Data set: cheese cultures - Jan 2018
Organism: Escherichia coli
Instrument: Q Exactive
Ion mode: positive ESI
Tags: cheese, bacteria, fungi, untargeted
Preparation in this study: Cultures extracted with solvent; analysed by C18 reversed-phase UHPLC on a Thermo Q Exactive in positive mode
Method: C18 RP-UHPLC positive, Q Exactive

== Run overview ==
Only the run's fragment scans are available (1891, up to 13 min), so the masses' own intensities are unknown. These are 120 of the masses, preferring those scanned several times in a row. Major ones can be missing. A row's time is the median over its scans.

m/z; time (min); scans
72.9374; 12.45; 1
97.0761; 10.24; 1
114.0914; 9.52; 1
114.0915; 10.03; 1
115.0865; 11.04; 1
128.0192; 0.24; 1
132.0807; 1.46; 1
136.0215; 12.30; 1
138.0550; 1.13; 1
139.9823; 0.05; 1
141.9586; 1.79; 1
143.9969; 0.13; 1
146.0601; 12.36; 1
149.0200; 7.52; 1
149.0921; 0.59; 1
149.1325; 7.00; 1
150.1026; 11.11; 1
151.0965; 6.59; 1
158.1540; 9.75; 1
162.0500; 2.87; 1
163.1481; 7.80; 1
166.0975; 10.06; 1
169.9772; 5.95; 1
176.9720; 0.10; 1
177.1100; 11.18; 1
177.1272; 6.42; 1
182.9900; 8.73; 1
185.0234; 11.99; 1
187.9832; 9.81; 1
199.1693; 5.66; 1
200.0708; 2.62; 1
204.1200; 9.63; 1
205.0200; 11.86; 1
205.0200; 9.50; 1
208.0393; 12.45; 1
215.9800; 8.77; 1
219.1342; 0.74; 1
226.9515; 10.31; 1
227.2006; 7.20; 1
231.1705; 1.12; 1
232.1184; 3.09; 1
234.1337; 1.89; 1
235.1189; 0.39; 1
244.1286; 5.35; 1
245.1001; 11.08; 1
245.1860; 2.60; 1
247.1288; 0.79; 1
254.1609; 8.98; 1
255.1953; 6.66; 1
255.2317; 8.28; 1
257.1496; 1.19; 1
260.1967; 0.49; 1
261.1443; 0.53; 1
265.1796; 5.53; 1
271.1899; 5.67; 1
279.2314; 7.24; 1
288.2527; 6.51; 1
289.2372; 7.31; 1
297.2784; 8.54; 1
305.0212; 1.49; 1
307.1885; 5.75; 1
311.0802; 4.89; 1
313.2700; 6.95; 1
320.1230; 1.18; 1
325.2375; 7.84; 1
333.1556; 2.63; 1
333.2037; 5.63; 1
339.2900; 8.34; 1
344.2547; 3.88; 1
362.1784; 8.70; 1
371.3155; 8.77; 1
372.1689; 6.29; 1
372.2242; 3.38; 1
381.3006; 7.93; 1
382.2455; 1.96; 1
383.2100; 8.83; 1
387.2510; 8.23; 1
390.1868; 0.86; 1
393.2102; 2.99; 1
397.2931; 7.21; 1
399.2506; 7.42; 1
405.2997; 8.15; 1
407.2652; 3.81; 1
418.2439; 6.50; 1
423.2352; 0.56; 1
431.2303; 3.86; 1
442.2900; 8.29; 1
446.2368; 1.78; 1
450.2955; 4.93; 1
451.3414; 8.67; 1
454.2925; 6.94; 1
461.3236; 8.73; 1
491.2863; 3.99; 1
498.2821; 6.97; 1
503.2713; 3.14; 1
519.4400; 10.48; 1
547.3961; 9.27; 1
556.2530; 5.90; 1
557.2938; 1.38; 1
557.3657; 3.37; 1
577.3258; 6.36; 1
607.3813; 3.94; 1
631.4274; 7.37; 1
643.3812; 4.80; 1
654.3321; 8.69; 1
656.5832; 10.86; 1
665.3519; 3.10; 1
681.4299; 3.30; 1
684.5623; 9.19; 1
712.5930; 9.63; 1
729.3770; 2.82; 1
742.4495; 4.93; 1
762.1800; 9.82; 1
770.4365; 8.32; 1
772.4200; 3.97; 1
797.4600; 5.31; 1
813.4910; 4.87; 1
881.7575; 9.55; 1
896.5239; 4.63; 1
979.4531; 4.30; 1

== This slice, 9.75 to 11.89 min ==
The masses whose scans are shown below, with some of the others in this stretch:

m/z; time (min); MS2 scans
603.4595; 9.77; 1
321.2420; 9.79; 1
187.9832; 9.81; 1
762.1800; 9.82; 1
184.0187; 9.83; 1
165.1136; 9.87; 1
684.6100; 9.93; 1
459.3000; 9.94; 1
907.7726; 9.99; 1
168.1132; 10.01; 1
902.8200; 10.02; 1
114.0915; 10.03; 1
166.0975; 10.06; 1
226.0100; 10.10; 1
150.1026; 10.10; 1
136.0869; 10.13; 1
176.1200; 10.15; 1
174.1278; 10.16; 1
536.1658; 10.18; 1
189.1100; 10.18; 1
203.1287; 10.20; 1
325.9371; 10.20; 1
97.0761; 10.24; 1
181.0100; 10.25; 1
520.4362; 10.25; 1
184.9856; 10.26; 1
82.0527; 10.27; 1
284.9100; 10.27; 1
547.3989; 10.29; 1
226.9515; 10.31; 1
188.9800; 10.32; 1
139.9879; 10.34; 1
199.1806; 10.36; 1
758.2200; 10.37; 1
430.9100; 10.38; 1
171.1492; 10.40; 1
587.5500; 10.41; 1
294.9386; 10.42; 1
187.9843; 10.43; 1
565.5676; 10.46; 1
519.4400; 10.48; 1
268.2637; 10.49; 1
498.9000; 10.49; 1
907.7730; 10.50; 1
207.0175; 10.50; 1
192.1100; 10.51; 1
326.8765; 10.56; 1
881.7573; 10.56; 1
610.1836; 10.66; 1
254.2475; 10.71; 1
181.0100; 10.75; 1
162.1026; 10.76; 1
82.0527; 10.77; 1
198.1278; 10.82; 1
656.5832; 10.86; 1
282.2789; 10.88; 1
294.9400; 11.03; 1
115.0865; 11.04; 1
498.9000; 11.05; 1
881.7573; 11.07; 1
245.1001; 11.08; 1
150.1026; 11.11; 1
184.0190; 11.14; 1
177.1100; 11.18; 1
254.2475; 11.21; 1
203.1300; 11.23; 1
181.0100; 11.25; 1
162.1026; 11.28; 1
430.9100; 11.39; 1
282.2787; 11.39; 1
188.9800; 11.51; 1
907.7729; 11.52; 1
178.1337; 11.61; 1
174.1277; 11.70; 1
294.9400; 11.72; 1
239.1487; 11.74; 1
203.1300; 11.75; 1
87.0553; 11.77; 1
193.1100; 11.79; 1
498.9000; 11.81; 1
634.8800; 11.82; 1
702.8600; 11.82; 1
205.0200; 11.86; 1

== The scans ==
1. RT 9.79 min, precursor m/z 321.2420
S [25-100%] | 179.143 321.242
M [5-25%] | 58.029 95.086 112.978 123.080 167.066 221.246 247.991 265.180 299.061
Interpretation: Ion formula probably C20H33O3+. May be an in-source fragment.
Assigned peaks:
- 95.086 C7H11+
- 123.080 C8H11O+
- 179.143 C12H19O+
- 265.180 C16H25O3+
- 321.242 C20H33O3+ (precursor)

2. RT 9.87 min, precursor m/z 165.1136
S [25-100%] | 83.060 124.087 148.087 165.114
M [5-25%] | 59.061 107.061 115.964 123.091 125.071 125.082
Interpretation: Ion formula C8H13N4+; adduct and structure open.
Assigned peaks:
- 59.061 C2H7N2+
- 83.060 C4H7N2+
- 107.061 C6H7N2+
- 123.091 C7H11N2+
- 124.087 C6H10N3+
- 125.082 C5H9N4+
- 148.087 C8H10N3+
- 165.114 C8H13N4+ (precursor)

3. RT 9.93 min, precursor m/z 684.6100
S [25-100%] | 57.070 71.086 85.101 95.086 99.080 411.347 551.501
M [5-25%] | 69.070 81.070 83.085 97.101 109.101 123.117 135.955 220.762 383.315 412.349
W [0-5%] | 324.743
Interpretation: Level 3: TG 38:0 | C41H78O6 | [M+NH4]+. Only the total of carbons and double bonds is known.
Assigned peaks:
- 57.070 C4H9+
- 69.070 C5H9+
- 71.086 C5H11+
- 81.070 C6H9+
- 83.085 C6H11+
- 85.101 C6H13+
- 95.086 C7H11+
- 97.101 C7H13+
- 99.080 C6H11O+
- 109.101 C8H13+
- 123.117 C9H15+
- 383.315 C23H43O4+
- 411.347 C25H47O4+
- 551.501 C35H67O4+

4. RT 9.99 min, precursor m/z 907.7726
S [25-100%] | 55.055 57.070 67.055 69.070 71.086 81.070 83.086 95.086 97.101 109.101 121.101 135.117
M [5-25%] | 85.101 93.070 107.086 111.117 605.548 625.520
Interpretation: Ion formula probably C57H104NaO6+.
Assigned peaks:
- 55.055 C4H7+
- 57.070 C4H9+
- 67.055 C5H7+
- 69.070 C5H9+
- 71.086 C5H11+
- 81.070 C6H9+
- 83.086 C6H11+
- 85.101 C6H13+
- 93.070 C7H9+
- 95.086 C7H11+
- 97.101 C7H13+
- 107.086 C8H11+
- 109.101 C8H13+
- 111.117 C8H15+
- 121.101 C9H13+
- 135.117 C10H15+
- 625.520 C41H69O4+

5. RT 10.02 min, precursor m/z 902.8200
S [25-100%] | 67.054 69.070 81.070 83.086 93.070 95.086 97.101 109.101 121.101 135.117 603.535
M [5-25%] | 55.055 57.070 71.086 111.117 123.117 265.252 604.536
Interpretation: Level 3: TG 54:3 | C57H104O6 | [M+NH4]+.
Assigned peaks:
- 55.055 C4H7+
- 57.070 C4H9+
- 67.054 C5H7+
- 69.070 C5H9+
- 71.086 C5H11+
- 81.070 C6H9+
- 83.086 C6H11+
- 93.070 C7H9+
- 95.086 C7H11+
- 97.101 C7H13+
- 109.101 C8H13+
- 111.117 C8H15+
- 121.101 C9H13+
- 123.117 C9H15+
- 135.117 C10H15+
- 265.252 C18H33O+
- 603.535 C39H71O4+

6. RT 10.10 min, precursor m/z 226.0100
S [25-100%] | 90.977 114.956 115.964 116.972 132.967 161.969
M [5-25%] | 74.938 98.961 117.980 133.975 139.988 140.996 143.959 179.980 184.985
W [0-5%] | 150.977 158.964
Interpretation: Likely inorganic or metal-containing ion.

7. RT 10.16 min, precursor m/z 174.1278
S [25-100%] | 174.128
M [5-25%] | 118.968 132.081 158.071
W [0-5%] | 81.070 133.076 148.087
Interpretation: [M+H]+ of C12H15N; best candidate, uncertain: 2,2,4-Trimethyl-1,2-dihydroquinoline, CC1=CC(C)(C)Nc2ccccc21.
Chance of each structure for C12H15N [M+H]+:
- 2,2,4-Trimethyl-1,2-dihydroquinoline, CC1=CC(C)(C)Nc2ccccc21, p=57%
- something else, p=43%
Assigned peaks:
- 81.070 C6H9+
- 132.081 C9H10N+
- 174.128 C12H16N+ (precursor)

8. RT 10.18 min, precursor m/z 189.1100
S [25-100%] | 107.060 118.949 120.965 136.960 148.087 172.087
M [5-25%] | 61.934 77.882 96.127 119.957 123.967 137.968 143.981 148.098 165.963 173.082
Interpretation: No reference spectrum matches. No confident formula. Small ions: 107.060 C6H7N2+.

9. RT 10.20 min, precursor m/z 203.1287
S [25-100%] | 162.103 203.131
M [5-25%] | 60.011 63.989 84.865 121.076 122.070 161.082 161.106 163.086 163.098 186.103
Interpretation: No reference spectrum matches. No confident formula. Losses from the precursor: NH3 to 186.103, C3H6 to 161.082. Small ions: 163.098 C8H11N4+, 162.103 C9H12N3+, 121.076 C7H9N2+.

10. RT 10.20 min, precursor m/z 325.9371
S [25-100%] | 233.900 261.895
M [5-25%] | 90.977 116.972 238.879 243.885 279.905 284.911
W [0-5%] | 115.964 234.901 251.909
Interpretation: Likely inorganic or metal-containing ion.

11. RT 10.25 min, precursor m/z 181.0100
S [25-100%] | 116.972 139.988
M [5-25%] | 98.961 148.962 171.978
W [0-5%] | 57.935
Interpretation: Likely inorganic or metal-containing ion.

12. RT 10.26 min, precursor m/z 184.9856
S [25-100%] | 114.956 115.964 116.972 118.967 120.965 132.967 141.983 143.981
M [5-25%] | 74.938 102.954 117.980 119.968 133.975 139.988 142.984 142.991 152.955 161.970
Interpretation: Likely inorganic or metal-containing ion.

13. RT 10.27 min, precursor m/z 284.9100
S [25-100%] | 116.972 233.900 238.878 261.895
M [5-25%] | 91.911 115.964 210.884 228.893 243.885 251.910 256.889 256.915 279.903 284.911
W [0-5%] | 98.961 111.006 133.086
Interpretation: Likely inorganic or metal-containing ion.

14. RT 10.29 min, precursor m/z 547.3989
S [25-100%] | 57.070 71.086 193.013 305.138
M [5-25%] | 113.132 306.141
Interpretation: Likely formula C33H54O6 ([M+H]+, ion C33H55O6+). Likely class: Benzene and substituted derivatives.
Assigned peaks:
- 57.070 C4H9+
- 71.086 C5H11+
- 113.132 C8H17+
- 193.013 C9H5O5+
- 305.138 C17H21O5+

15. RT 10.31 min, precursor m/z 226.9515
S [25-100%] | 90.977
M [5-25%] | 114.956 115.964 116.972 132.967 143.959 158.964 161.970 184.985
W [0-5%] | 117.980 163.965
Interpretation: Likely salt cluster ion.

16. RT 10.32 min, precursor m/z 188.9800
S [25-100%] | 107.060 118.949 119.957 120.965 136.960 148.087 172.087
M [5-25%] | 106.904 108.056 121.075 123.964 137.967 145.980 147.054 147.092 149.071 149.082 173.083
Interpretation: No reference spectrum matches. No confident formula.

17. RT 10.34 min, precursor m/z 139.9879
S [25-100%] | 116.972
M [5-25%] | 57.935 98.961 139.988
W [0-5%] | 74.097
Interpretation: Likely inorganic or metal-containing ion. This scan alone may not settle the call.

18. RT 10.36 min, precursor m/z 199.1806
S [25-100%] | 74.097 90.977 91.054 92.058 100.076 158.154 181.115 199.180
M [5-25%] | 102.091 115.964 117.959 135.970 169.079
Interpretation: Ion formula probably C11H23N2O+.
Assigned peaks:
- 74.097 C4H12N+
- 91.054 C7H7+
- 100.076 C5H10NO+
- 102.091 C5H12NO+
- 158.154 C9H20NO+
- 199.180 C11H23N2O+ (precursor)

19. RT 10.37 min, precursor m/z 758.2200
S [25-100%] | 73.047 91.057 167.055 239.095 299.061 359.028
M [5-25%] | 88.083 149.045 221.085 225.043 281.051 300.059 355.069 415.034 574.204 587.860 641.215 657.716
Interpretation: Likely siloxane background ion.

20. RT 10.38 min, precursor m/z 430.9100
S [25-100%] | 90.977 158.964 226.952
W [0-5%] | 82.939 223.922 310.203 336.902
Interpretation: Likely salt cluster ion.

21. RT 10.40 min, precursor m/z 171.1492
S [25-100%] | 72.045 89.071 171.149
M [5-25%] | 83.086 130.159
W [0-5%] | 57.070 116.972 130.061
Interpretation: [M+H]+ of C9H18N2O; best candidate, uncertain: 3-Cyclohexyl-1,1-dimethylurea, CN(C)C(=O)NC1CCCCC1.
Chance of each structure for C9H18N2O [M+H]+:
- 3-Cyclohexyl-1,1-dimethylurea, CN(C)C(=O)NC1CCCCC1, p=54%
- something else, p=46%
Assigned peaks:
- 57.070 C4H9+
- 72.045 C3H6NO+
- 83.086 C6H11+
- 89.071 C3H9N2O+
- 171.149 C9H19N2O+ (precursor)

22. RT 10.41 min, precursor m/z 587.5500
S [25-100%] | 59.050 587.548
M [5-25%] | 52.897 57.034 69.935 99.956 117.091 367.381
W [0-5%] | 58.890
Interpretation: [M+Na]+ of C36H72N2O2; a weak lead is N-[2-(hexadecanoylamino)ethyl]octadecanamide, CCCCCCCCCCCCCCCCCC(=O)NCCNC(=O)CCCCCCCCCCCCCCC or something close to it. Another ion of the same compound would help confirm this.
Assigned peaks:
- 57.034 C3H5O+
- 59.050 C3H7O+
- 117.091 C6H13O2+
- 587.548 C36H72N2NaO2+ (precursor)

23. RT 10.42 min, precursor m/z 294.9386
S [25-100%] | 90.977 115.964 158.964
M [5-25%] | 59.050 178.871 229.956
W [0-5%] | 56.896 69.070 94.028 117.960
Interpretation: Likely salt cluster ion.

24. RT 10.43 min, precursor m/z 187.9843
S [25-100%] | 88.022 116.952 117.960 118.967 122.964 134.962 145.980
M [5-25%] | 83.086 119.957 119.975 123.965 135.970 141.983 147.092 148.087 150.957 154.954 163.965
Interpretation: Likely inorganic or metal-containing ion.

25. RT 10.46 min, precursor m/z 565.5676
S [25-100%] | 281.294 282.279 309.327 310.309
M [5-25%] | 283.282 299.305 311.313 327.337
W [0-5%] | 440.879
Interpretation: Appears at about the same time as scan 22, and the two masses fit one molecule, C36H72N2O2, as [M+Na]+ there and [M+H]+ here. [M+H]+ of C36H72N2O2; probably N-[2-(hexadecanoylamino)ethyl]octadecanamide, CCCCCCCCCCCCCCCCCC(=O)NCCNC(=O)CCCCCCCCCCCCCCC or a near isomer. Likely class: Fatty Acyls.
Assigned peaks:
- 281.294 C18H37N2+
- 282.279 C18H36NO+
- 299.305 C18H39N2O+
- 309.327 C20H41N2+
- 310.309 C20H40NO+
- 327.337 C20H43N2O+

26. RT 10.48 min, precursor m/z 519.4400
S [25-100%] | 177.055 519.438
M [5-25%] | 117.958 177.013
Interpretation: Ion formula probably C33H59O4+.
Assigned peaks:
- 177.055 C10H9O3+
- 519.438 C33H59O4+ (precursor)

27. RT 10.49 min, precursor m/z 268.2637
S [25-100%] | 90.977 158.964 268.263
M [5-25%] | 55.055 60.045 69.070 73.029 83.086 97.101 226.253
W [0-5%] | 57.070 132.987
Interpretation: Ion formula probably C17H34NO+. This spectrum alone may not be enough to confirm it. Much of the strong signal is not assigned to this ion.

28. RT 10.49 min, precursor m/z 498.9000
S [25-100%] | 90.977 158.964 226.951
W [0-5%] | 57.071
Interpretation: Likely salt cluster ion.

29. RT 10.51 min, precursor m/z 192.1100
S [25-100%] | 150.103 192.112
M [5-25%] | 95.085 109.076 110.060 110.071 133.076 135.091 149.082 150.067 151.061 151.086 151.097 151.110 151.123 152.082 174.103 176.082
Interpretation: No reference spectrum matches. No confident formula. Small ions: 150.103 C8H12N3+, 149.082 C7H9N4+, 110.071 C5H8N3+, 109.076 C6H9N2+, 95.085 C7H11+.

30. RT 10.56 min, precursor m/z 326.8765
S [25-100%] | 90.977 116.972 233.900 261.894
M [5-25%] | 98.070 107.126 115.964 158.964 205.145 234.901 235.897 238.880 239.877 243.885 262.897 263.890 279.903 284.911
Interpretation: Likely inorganic or metal-containing ion.

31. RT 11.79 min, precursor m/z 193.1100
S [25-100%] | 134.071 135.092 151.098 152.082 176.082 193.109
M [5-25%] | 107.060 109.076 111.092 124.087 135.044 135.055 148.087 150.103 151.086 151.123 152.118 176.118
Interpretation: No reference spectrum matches. No confident formula. Small ions: 152.082 C7H10N3O+, 151.098 C7H11N4+, 151.086 C8H11N2O+, 150.103 C8H12N3+, 148.087 C8H10N3+, 135.092 C8H11N2+, 134.071 C7H8N3+, 124.087 C6H10N3+, 111.092 C6H11N2+, 109.076 C6H9N2+, 107.060 C6H7N2+.

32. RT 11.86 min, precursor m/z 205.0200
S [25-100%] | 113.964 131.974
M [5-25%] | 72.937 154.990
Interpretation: Likely inorganic or metal-containing ion.

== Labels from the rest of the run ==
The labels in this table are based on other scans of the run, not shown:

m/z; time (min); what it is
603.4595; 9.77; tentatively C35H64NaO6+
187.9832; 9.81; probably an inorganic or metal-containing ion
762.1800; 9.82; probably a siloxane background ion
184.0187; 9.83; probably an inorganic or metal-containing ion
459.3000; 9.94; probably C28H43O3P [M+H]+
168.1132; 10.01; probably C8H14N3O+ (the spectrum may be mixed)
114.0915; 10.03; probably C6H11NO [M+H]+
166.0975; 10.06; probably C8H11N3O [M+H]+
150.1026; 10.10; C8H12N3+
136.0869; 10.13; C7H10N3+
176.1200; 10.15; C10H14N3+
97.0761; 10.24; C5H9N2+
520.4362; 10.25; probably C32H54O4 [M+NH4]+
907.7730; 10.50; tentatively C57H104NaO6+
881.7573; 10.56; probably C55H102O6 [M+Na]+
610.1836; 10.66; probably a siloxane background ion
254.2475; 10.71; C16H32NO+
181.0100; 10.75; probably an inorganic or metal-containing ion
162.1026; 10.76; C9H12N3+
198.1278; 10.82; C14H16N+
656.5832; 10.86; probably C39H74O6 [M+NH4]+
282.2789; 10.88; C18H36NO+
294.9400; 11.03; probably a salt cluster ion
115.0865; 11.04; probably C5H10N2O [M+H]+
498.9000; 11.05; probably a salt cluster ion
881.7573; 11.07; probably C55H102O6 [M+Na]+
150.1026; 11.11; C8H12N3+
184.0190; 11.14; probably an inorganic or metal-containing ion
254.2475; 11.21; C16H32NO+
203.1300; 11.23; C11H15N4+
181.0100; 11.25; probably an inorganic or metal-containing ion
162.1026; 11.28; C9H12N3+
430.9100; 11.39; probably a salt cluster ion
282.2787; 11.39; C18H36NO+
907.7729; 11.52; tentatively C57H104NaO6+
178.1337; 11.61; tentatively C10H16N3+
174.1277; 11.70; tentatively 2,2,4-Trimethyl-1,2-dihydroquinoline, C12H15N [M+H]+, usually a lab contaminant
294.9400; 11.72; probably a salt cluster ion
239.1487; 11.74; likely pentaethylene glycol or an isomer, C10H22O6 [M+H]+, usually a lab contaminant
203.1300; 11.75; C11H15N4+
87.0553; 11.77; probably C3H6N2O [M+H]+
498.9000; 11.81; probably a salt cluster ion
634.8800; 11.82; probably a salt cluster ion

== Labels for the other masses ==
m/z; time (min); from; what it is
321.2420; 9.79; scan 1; tentatively C20H33O3+
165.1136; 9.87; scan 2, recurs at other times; C8H13N4+ (perhaps background, or a peak's tail)
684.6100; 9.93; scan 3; TG 38:0, C41H78O6 [M+NH4]+
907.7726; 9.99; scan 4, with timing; probably [M+Na]+ of the molecule that gives 902.8200 (TG 54:3)
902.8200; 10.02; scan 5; TG 54:3, C57H104O6 [M+NH4]+
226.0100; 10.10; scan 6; probably an inorganic or metal-containing ion
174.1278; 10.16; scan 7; tentatively 2,2,4-Trimethyl-1,2-dihydroquinoline, C12H15N [M+H]+, usually a lab contaminant
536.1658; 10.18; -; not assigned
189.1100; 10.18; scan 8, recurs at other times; not assigned (perhaps background, or a peak's tail)
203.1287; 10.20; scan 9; not assigned
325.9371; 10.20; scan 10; probably an inorganic or metal-containing ion
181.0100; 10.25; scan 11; probably an inorganic or metal-containing ion
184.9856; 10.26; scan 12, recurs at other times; probably an inorganic or metal-containing ion (perhaps background, or a peak's tail)
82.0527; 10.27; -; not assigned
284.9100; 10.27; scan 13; probably an inorganic or metal-containing ion
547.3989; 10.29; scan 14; probably C33H54O6 [M+H]+
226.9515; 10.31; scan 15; probably a salt cluster ion
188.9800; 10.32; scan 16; not assigned
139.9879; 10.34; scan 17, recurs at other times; probably an inorganic or metal-containing ion (perhaps background, or a peak's tail)
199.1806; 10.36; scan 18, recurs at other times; tentatively C11H23N2O+ (perhaps background, or a peak's tail)
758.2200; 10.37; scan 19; probably a siloxane background ion
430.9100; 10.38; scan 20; probably a salt cluster ion
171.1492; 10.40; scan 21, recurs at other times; tentatively 3-Cyclohexyl-1,1-dimethylurea, C9H18N2O [M+H]+ (perhaps background, or a peak's tail)
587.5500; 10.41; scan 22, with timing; probably [M+Na]+ of the molecule that gives 565.5676 (likely N-[2-(hexadecanoylamino)ethyl]octadecanamide or an isomer), usually a lab contaminant
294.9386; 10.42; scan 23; probably a salt cluster ion
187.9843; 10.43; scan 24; probably an inorganic or metal-containing ion
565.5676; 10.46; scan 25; likely N-[2-(hexadecanoylamino)ethyl]octadecanamide or an isomer, C36H72N2O2 [M+H]+, usually a lab contaminant
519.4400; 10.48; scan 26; tentatively C33H59O4+
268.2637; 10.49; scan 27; tentatively C17H34NO+ (the spectrum may be mixed)
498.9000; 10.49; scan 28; probably a salt cluster ion
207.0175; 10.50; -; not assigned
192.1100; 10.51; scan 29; not assigned
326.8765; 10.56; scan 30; probably an inorganic or metal-containing ion
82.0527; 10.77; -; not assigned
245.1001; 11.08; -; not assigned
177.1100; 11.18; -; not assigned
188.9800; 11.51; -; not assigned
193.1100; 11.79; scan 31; not assigned
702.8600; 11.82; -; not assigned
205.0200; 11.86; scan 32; probably an inorganic or metal-containing ion

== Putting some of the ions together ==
- At 10.02 min, 2 masses probably come from one molecule, TG 54:3 (C57H104O6): 902.8200 [M+NH4]+ and 907.7726 [M+Na]+.
- At 10.46 min, 2 masses probably come from one molecule, likely N-[2-(hexadecanoylamino)ethyl]octadecanamide or an isomer (C36H72N2O2), usually a lab contaminant: 565.5676 [M+H]+ and 587.5500 [M+Na]+.